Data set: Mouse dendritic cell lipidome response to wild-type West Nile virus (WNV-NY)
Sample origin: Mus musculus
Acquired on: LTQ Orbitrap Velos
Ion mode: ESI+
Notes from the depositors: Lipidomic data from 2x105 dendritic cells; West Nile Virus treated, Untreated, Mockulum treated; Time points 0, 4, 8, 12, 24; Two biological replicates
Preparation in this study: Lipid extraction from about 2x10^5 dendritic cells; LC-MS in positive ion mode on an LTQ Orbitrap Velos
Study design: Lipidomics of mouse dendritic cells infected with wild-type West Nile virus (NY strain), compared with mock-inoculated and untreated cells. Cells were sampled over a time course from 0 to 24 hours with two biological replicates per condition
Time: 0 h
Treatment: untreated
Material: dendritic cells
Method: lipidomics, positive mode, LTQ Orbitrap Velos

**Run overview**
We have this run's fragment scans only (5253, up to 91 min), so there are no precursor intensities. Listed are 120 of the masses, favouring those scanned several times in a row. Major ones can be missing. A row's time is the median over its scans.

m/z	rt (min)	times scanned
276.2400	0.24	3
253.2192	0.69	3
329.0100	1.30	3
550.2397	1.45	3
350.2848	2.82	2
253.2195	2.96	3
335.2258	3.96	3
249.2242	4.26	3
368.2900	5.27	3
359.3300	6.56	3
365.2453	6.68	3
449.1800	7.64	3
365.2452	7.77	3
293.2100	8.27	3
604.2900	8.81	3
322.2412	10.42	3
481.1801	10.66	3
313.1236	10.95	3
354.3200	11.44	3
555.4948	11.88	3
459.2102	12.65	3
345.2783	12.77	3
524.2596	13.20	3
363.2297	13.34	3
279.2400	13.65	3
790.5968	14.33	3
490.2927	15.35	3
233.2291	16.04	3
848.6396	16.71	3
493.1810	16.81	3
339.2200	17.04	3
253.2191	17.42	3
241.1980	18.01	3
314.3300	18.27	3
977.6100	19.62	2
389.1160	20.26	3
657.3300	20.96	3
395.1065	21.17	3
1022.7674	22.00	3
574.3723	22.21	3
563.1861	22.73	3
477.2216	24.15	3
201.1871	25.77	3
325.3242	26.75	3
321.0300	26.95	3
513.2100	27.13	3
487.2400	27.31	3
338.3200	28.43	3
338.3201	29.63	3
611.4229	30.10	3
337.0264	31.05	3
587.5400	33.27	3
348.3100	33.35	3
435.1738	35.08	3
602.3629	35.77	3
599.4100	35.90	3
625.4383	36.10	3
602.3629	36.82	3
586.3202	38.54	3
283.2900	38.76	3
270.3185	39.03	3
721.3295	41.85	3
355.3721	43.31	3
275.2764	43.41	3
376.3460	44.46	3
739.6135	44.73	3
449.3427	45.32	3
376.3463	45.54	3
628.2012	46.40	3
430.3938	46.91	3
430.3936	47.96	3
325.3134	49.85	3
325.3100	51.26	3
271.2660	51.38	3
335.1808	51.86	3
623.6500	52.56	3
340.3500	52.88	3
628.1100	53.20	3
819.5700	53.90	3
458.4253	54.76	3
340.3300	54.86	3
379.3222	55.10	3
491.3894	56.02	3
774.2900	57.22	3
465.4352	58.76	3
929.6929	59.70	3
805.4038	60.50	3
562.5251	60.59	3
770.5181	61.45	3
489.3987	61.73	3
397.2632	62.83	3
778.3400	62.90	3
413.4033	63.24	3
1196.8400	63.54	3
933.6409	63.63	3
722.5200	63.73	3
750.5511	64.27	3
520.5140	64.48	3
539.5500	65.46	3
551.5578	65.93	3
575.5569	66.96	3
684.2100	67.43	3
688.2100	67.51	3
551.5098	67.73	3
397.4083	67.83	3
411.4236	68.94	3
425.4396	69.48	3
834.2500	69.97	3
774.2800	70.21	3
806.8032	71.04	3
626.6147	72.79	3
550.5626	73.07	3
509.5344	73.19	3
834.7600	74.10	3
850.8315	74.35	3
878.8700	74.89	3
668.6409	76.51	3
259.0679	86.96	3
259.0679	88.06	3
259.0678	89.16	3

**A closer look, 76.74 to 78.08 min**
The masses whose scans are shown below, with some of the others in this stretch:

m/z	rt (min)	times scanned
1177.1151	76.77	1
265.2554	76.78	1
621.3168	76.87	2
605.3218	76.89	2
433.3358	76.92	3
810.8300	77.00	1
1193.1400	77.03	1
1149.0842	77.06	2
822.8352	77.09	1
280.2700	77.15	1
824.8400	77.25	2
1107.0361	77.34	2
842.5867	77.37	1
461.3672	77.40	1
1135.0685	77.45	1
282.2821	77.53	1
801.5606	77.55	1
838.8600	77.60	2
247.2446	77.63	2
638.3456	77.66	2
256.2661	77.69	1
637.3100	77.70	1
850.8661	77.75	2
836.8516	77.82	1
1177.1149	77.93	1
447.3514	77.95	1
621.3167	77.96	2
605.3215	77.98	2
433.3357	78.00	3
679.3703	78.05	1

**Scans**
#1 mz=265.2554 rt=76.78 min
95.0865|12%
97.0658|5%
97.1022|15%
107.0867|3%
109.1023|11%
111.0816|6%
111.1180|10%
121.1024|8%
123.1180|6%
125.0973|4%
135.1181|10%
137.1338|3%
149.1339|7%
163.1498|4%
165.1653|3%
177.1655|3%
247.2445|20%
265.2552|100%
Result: The ion is C18H33O+.
Annotated peaks:
- 265.2552 = precursor
- 247.2445 = C18H31+
- 177.1655 = C13H21+
- 165.1653 = C12H21+
- 163.1498 = C12H19+
- 149.1339 = C11H17+
- 137.1338 = C10H17+
- 135.1181 = C10H15+
- 125.0973 = C8H13O+
- 123.1180 = C9H15+
- 121.1024 = C9H13+
- 111.1180 = C8H15+
- 111.0816 = C7H11O+
- 109.1023 = C8H13+
- 107.0867 = C8H11+
- 97.1022 = C7H13+
- 97.0658 = C6H9O+
- 95.0865 = C7H11+

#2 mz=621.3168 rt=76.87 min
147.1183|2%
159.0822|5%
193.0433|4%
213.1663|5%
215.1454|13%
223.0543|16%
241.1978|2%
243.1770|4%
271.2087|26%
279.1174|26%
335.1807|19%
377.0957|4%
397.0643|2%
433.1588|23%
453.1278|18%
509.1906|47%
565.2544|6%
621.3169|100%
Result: Ion C33H51O7P2+, likely [M+H]+ of C33H50O7P2; structure open.
Annotated peaks:
- 621.3169 = precursor
- 565.2544 = C29H43O7P2+
- 509.1906 = C25H35O7P2+
- 453.1278 = C21H27O7P2+
- 433.1588 = C19H31O7P2+
- 397.0643 = C17H19O7P2+
- 377.0957 = C15H23O7P2+
- 271.2087 = C19H27O+
- 243.1770 = C17H23O+
- 241.1978 = C18H25+
- 223.0543 = C11H12O3P+
- 215.1454 = C15H19O+
- 213.1663 = C16H21+
- 159.0822 = C11H11O+
- 147.1183 = C11H15+

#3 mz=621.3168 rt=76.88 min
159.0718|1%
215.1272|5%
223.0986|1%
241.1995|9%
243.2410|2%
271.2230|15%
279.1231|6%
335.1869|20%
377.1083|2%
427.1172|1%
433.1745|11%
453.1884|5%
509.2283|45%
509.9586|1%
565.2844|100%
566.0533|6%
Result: The ion is C33H51O7P2+. A better scan would help confirm this.

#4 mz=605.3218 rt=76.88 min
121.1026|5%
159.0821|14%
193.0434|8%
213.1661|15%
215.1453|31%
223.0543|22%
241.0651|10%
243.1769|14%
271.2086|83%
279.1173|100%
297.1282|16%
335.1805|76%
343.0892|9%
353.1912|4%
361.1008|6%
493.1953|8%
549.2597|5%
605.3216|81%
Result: [M+H]+ of C33H50O6P2: Bis (2,4-di-tert-butylphenyl) pentaerythritol diphosphite, CC(C)(C)c1ccc(OP2OCC3(CO2)COP(Oc2ccc(C(C)(C)C)cc2C(C)(C)C)OC3)c(C(C)(C)C)c1, or an isomer much like it.
Structure candidates for C33H50O6P2 [M+H]+, most likely first:
- Bis (2,4-di-tert-butylphenyl) pentaerythritol diphosphite, CC(C)(C)c1ccc(OP2OCC3(CO2)COP(Oc2ccc(C(C)(C)C)cc2C(C)(C)C)OC3)c(C(C)(C)C)c1 (0.39)
- none of these (0.61)
Annotated peaks:
- 605.3216 = precursor
- 549.2597 = C29H43O6P2+
- 493.1953 = C25H35O6P2+
- 361.1008 = C15H23O6P2+
- 343.0892 = C15H21O5P2+
- 271.2086 = C19H27O+
- 243.1769 = C17H23O+
- 223.0543 = C11H12O3P+
- 215.1453 = C15H19O+
- 213.1661 = C16H21+
- 159.0821 = C11H11O+
- 121.1026 = C9H13+

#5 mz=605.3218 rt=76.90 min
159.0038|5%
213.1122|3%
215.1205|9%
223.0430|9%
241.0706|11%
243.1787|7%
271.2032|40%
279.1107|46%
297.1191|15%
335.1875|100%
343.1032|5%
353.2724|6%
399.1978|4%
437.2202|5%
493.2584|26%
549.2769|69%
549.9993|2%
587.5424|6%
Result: Tentative composition C33H51O6P2+.

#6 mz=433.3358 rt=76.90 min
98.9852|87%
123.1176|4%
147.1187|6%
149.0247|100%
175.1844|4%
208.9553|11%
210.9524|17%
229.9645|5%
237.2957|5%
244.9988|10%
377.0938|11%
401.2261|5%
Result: Tentative composition C27H45O4+.

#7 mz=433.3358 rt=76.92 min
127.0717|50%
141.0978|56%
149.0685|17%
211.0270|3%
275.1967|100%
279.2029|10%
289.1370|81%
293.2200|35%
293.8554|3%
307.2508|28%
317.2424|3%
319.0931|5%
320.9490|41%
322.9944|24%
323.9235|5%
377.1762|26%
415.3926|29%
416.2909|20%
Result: Tentative composition C27H45O4+. A better scan would help confirm this. Much of the strong signal is not assigned to this ion.

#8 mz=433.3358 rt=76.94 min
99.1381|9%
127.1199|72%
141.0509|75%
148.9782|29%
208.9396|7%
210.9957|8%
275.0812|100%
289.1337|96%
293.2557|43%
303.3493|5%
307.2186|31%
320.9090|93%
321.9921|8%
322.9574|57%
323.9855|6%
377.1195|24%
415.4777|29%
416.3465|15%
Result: Tentative composition C27H45O4+. A better scan would help confirm this. Much of the strong signal is not assigned to this ion.

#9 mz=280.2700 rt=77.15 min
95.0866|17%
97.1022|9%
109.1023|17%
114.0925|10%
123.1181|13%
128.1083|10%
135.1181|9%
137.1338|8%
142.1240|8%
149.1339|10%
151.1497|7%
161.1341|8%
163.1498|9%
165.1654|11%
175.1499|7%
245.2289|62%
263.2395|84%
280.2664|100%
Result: Unassigned.

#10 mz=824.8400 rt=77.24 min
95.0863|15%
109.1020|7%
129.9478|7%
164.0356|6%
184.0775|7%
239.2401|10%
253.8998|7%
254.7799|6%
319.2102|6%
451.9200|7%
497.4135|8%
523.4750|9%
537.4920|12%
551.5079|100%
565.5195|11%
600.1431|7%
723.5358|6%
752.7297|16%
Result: Fragments with one fitting formula: 95.0863 C7H11+.

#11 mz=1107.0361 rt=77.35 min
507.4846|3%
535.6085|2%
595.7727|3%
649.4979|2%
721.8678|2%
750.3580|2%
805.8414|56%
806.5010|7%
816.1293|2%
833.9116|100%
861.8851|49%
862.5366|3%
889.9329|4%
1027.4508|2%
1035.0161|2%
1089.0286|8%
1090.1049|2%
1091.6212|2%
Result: Tentative composition C69H136NO8+.
Annotated peaks:
- 1089.0286 = C69H134NO7+
- 833.9116 = C57H117O2+
- 805.8414 = C54H109O3+

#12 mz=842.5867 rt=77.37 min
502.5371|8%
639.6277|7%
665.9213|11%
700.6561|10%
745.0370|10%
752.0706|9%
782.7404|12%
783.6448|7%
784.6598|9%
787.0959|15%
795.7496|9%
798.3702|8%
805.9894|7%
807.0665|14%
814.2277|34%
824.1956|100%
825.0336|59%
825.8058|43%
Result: Tentative composition C50H76N5O6+. Another ion of the same compound would help confirm this.

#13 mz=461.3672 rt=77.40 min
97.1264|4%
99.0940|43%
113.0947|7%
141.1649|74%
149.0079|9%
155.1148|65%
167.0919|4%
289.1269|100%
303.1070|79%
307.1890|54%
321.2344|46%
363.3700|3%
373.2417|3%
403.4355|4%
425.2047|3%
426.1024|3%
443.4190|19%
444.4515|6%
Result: Tentative composition C29H49O4+. A better scan would help confirm this. Much of the strong signal is not assigned to this ion.

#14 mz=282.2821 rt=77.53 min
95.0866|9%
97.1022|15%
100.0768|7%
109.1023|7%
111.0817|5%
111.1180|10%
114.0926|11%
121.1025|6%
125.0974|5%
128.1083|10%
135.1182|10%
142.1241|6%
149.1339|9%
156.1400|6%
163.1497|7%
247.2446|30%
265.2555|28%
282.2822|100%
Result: A weak lead: FA 18:1 amide, C18H35NO, [M+H]+.
Annotated peaks:
- 282.2822 = precursor
- 265.2555 = C18H33O+
- 247.2446 = C18H31+
- 156.1400 = C9H18NO+
- 149.1339 = C11H17+
- 142.1241 = C8H16NO+
- 135.1182 = C10H15+
- 128.1083 = C7H14NO+
- 125.0974 = C8H13O+
- 121.1025 = C9H13+
- 114.0926 = C6H12NO+
- 111.1180 = C8H15+
- 111.0817 = C7H11O+
- 109.1023 = C8H13+
- 100.0768 = C5H10NO+
- 97.1022 = C7H13+
- 95.0866 = C7H11+

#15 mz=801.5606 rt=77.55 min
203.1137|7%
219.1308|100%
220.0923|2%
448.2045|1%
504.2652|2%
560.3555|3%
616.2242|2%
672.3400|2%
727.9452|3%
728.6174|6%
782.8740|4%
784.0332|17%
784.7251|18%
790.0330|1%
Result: Tentative composition C48H73N4O6+. A better scan would help confirm this. Much of the strong signal is not assigned to this ion.

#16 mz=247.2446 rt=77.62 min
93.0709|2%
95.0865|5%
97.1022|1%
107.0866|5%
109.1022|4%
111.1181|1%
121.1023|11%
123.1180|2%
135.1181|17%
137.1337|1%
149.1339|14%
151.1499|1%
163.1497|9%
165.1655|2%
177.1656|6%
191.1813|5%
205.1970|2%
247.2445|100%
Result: The ion is C18H31+.
Annotated peaks:
- 247.2445 = precursor
- 205.1970 = C15H25+
- 191.1813 = C14H23+
- 177.1656 = C13H21+
- 165.1655 = C12H21+
- 163.1497 = C12H19+
- 151.1499 = C11H19+
- 149.1339 = C11H17+
- 137.1337 = C10H17+
- 135.1181 = C10H15+
- 123.1180 = C9H15+
- 121.1023 = C9H13+
- 111.1181 = C8H15+
- 109.1022 = C8H13+
- 107.0866 = C8H11+
- 97.1022 = C7H13+
- 95.0865 = C7H11+
- 93.0709 = C7H9+

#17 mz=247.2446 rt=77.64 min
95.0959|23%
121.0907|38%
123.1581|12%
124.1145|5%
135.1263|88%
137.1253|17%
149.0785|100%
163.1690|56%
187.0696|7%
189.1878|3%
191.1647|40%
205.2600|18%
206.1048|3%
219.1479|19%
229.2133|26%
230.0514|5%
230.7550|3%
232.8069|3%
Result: The ion is C18H31+. A better scan would help confirm this. Much of the strong signal is not assigned to this ion.

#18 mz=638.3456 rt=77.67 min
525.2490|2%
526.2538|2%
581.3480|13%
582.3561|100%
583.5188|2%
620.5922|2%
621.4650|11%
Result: Tentative formulas, best first: C29H52NO14+ 0.09.

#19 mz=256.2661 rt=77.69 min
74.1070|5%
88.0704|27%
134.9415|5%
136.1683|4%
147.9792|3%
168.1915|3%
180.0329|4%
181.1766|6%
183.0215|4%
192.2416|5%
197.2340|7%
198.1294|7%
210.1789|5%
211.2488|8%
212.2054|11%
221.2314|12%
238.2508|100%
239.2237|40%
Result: Tentative composition C16H34NO+.

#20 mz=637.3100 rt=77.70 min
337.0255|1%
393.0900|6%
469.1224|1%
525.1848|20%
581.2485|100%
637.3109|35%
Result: Tentative formulas, best first: C29H49O15+ 0.35. Neutral losses: C4H8 to 581.2485.

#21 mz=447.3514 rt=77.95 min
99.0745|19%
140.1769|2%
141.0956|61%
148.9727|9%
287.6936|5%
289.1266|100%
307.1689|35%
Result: Tentative composition C28H47O4+. Much of the strong signal is not assigned to this ion.

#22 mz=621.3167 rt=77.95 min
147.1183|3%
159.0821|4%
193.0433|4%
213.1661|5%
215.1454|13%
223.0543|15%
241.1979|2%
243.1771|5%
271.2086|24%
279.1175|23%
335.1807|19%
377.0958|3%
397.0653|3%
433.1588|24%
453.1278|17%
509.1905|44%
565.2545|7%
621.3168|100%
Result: Ion C33H51O7P2+, likely [M+H]+ of C33H50O7P2; structure open.
Annotated peaks:
- 621.3168 = precursor
- 565.2545 = C29H43O7P2+
- 509.1905 = C25H35O7P2+
- 453.1278 = C21H27O7P2+
- 433.1588 = C19H31O7P2+
- 397.0653 = C17H19O7P2+
- 377.0958 = C15H23O7P2+
- 271.2086 = C19H27O+
- 243.1771 = C17H23O+
- 241.1979 = C18H25+
- 223.0543 = C11H12O3P+
- 215.1454 = C15H19O+
- 213.1661 = C16H21+
- 159.0821 = C11H11O+
- 147.1183 = C11H15+

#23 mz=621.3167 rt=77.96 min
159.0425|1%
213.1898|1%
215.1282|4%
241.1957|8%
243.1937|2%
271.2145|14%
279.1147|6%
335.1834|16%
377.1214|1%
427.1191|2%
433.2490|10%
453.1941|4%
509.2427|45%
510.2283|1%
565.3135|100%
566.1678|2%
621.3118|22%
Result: The ion is C33H51O7P2+. A better scan would help confirm this. Much of the strong signal is not assigned to this ion.

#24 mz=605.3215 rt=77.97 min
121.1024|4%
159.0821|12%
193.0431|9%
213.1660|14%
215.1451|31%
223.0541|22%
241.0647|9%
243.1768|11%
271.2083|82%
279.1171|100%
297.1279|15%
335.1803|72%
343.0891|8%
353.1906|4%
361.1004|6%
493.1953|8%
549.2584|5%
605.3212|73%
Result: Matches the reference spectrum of Bis (2,4-di-tert-butylphenyl) pentaerythritol diphosphite. Formula C33H50O6P2, ion [M+H]+, structure CC(C)(C)c1ccc(OP2OCC3(CO2)COP(Oc2ccc(C(C)(C)C)cc2C(C)(C)C)OC3)c(C(C)(C)C)c1.
Annotated peaks:
- 605.3212 = precursor
- 271.2083 = C19H27O+
- 243.1768 = C17H23O+
- 223.0541 = C11H12O3P+
- 215.1451 = C15H19O+
- 213.1660 = C16H21+
- 159.0821 = C11H11O+

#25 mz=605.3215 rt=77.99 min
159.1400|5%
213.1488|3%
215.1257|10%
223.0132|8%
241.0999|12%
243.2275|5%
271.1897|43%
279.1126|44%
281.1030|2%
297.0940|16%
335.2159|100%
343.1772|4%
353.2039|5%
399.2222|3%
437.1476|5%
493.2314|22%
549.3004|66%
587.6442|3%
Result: Likely Bis (2,4-di-tert-butylphenyl) pentaerythritol diphosphite, CC(C)(C)c1ccc(OP2OCC3(CO2)COP(Oc2ccc(C(C)(C)C)cc2C(C)(C)C)OC3)c(C(C)(C)C)c1 (C33H50O6P2, [M+H]+). Likely class: Benzene and substituted derivatives. A better scan would help confirm this.
Structure candidates for C33H50O6P2 [M+H]+, most likely first:
- Bis (2,4-di-tert-butylphenyl) pentaerythritol diphosphite, CC(C)(C)c1ccc(OP2OCC3(CO2)COP(Oc2ccc(C(C)(C)C)cc2C(C)(C)C)OC3)c(C(C)(C)C)c1 (0.73)
- none of these (0.27)
Annotated peaks:
- 493.2314 = C26H39O5P2+
- 279.1126 = C8H25O6P2+
- 241.0999 = C12H18O3P+
- 159.1400 = C9H19O2+

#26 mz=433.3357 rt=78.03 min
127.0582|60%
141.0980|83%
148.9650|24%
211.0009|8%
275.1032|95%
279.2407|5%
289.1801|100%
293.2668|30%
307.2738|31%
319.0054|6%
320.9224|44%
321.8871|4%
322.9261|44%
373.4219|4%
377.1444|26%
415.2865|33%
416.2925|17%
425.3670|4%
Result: Tentative composition C27H45O4+. Much of the strong signal is not assigned to this ion.

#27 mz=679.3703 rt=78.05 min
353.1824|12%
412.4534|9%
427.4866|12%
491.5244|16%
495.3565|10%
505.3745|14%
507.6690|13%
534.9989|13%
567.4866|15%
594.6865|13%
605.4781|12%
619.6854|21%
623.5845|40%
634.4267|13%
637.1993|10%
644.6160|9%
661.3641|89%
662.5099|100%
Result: Neutral losses: H2O to 661.3641.

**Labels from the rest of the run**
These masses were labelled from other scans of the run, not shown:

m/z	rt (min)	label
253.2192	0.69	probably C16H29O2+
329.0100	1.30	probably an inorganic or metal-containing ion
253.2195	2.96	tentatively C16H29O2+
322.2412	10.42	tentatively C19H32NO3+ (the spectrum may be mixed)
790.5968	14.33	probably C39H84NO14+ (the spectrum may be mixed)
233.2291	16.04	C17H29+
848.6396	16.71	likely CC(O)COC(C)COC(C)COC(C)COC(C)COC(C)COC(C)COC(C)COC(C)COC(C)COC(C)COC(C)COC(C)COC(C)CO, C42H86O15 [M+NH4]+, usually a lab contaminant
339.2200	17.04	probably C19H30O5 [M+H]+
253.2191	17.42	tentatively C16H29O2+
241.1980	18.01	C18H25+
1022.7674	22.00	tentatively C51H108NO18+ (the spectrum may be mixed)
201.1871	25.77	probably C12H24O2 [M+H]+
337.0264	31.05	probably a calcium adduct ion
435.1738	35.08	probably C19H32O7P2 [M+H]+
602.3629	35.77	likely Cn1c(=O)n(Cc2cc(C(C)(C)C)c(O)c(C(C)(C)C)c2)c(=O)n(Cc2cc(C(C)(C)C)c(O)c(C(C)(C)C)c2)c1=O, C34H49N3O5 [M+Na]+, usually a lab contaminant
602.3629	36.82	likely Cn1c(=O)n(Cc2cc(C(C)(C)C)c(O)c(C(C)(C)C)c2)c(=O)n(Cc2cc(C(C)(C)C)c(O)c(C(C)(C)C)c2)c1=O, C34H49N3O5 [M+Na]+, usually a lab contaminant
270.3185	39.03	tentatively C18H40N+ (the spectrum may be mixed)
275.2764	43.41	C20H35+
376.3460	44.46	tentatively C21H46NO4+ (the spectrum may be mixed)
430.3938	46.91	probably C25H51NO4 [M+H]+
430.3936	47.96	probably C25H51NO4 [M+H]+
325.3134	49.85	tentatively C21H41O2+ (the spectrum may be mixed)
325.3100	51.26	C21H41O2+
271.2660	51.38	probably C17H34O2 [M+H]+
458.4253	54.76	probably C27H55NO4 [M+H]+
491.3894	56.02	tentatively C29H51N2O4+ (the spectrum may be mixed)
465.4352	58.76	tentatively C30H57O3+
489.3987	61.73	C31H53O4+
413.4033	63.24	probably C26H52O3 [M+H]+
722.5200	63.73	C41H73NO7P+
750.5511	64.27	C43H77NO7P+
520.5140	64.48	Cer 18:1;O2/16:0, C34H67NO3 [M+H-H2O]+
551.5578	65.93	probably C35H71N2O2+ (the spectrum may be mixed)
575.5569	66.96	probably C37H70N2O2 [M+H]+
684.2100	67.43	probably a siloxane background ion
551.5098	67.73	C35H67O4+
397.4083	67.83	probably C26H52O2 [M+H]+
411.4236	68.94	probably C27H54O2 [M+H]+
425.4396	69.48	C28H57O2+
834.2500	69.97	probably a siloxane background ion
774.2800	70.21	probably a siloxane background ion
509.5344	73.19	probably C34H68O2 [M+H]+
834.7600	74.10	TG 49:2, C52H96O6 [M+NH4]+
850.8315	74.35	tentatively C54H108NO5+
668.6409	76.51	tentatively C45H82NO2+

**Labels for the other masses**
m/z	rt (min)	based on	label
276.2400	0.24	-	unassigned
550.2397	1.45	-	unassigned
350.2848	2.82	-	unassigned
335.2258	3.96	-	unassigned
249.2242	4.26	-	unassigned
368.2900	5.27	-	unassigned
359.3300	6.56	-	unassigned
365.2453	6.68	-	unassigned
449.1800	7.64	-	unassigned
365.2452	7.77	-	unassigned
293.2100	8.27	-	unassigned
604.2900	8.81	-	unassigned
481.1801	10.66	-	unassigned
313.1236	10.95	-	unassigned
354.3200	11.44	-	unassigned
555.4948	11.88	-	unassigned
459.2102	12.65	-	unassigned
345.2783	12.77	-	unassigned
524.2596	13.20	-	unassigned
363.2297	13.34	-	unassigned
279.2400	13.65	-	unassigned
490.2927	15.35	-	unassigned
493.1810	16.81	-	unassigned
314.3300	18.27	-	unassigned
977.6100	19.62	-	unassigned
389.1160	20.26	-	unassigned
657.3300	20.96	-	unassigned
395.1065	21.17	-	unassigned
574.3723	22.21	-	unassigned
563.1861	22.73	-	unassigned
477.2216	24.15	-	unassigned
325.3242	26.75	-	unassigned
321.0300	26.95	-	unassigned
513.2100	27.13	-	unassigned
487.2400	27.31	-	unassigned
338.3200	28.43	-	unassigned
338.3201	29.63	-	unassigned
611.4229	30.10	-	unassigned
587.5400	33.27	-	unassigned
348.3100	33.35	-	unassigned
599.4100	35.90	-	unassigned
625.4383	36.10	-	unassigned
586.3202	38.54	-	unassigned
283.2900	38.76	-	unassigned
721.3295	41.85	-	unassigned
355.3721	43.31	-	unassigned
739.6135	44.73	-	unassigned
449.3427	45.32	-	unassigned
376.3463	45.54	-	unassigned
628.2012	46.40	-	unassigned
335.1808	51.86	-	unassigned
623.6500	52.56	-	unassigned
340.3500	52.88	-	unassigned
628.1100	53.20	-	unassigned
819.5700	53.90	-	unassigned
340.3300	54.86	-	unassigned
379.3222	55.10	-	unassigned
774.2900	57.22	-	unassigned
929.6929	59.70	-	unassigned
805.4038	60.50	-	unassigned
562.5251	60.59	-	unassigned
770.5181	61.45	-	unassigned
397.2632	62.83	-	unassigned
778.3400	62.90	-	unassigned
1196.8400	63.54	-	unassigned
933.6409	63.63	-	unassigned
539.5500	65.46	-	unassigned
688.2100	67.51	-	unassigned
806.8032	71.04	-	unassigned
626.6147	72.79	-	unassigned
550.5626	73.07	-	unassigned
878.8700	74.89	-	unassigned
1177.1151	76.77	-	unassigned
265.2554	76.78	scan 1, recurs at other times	C18H33O+ (perhaps background, or a peak's tail)
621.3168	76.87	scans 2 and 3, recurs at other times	probably C33H50O7P2 [M+H]+ (perhaps background, or a peak's tail)
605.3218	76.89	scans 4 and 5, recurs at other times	Bis (2,4-di-tert-butylphenyl) pentaerythritol diphosphite or an isomer, C33H50O6P2 [M+H]+, usually a lab contaminant (perhaps background, or a peak's tail)
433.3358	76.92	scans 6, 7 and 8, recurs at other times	tentatively C27H45O4+ (perhaps background, or a peak's tail)
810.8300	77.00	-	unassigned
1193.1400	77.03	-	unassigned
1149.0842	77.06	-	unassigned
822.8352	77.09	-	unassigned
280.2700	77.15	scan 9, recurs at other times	unassigned (perhaps background, or a peak's tail)
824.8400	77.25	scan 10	unassigned
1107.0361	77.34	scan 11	tentatively C69H136NO8+
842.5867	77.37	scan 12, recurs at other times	tentatively C50H76N5O6+ (perhaps background, or a peak's tail)
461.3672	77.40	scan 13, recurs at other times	tentatively C29H49O4+ (the spectrum may be mixed) (perhaps background, or a peak's tail)
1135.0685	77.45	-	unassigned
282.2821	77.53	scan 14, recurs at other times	tentatively FA 18:1 amide, C18H35NO [M+H]+, usually a lab contaminant (perhaps background, or a peak's tail)
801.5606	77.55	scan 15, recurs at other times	tentatively C48H73N4O6+ (the spectrum may be mixed) (perhaps background, or a peak's tail)
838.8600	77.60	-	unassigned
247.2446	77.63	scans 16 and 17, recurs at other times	C18H31+ (perhaps background, or a peak's tail)
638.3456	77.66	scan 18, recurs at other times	unassigned (perhaps background, or a peak's tail)
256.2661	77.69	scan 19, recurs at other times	tentatively C16H34NO+ (perhaps background, or a peak's tail)
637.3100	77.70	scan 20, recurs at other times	unassigned (perhaps background, or a peak's tail)
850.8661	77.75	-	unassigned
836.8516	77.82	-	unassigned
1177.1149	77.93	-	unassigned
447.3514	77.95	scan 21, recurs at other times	tentatively C28H47O4+ (the spectrum may be mixed) (perhaps background, or a peak's tail)
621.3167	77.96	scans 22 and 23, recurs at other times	probably C33H50O7P2 [M+H]+ (perhaps background, or a peak's tail)
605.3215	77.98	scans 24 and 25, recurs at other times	putatively Bis (2,4-di-tert-butylphenyl) pentaerythritol diphosphite, C33H50O6P2 [M+H]+, usually a lab contaminant (perhaps background, or a peak's tail)
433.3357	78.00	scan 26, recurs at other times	tentatively C27H45O4+ (the spectrum may be mixed) (perhaps background, or a peak's tail)
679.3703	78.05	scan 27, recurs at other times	unassigned (perhaps background, or a peak's tail)
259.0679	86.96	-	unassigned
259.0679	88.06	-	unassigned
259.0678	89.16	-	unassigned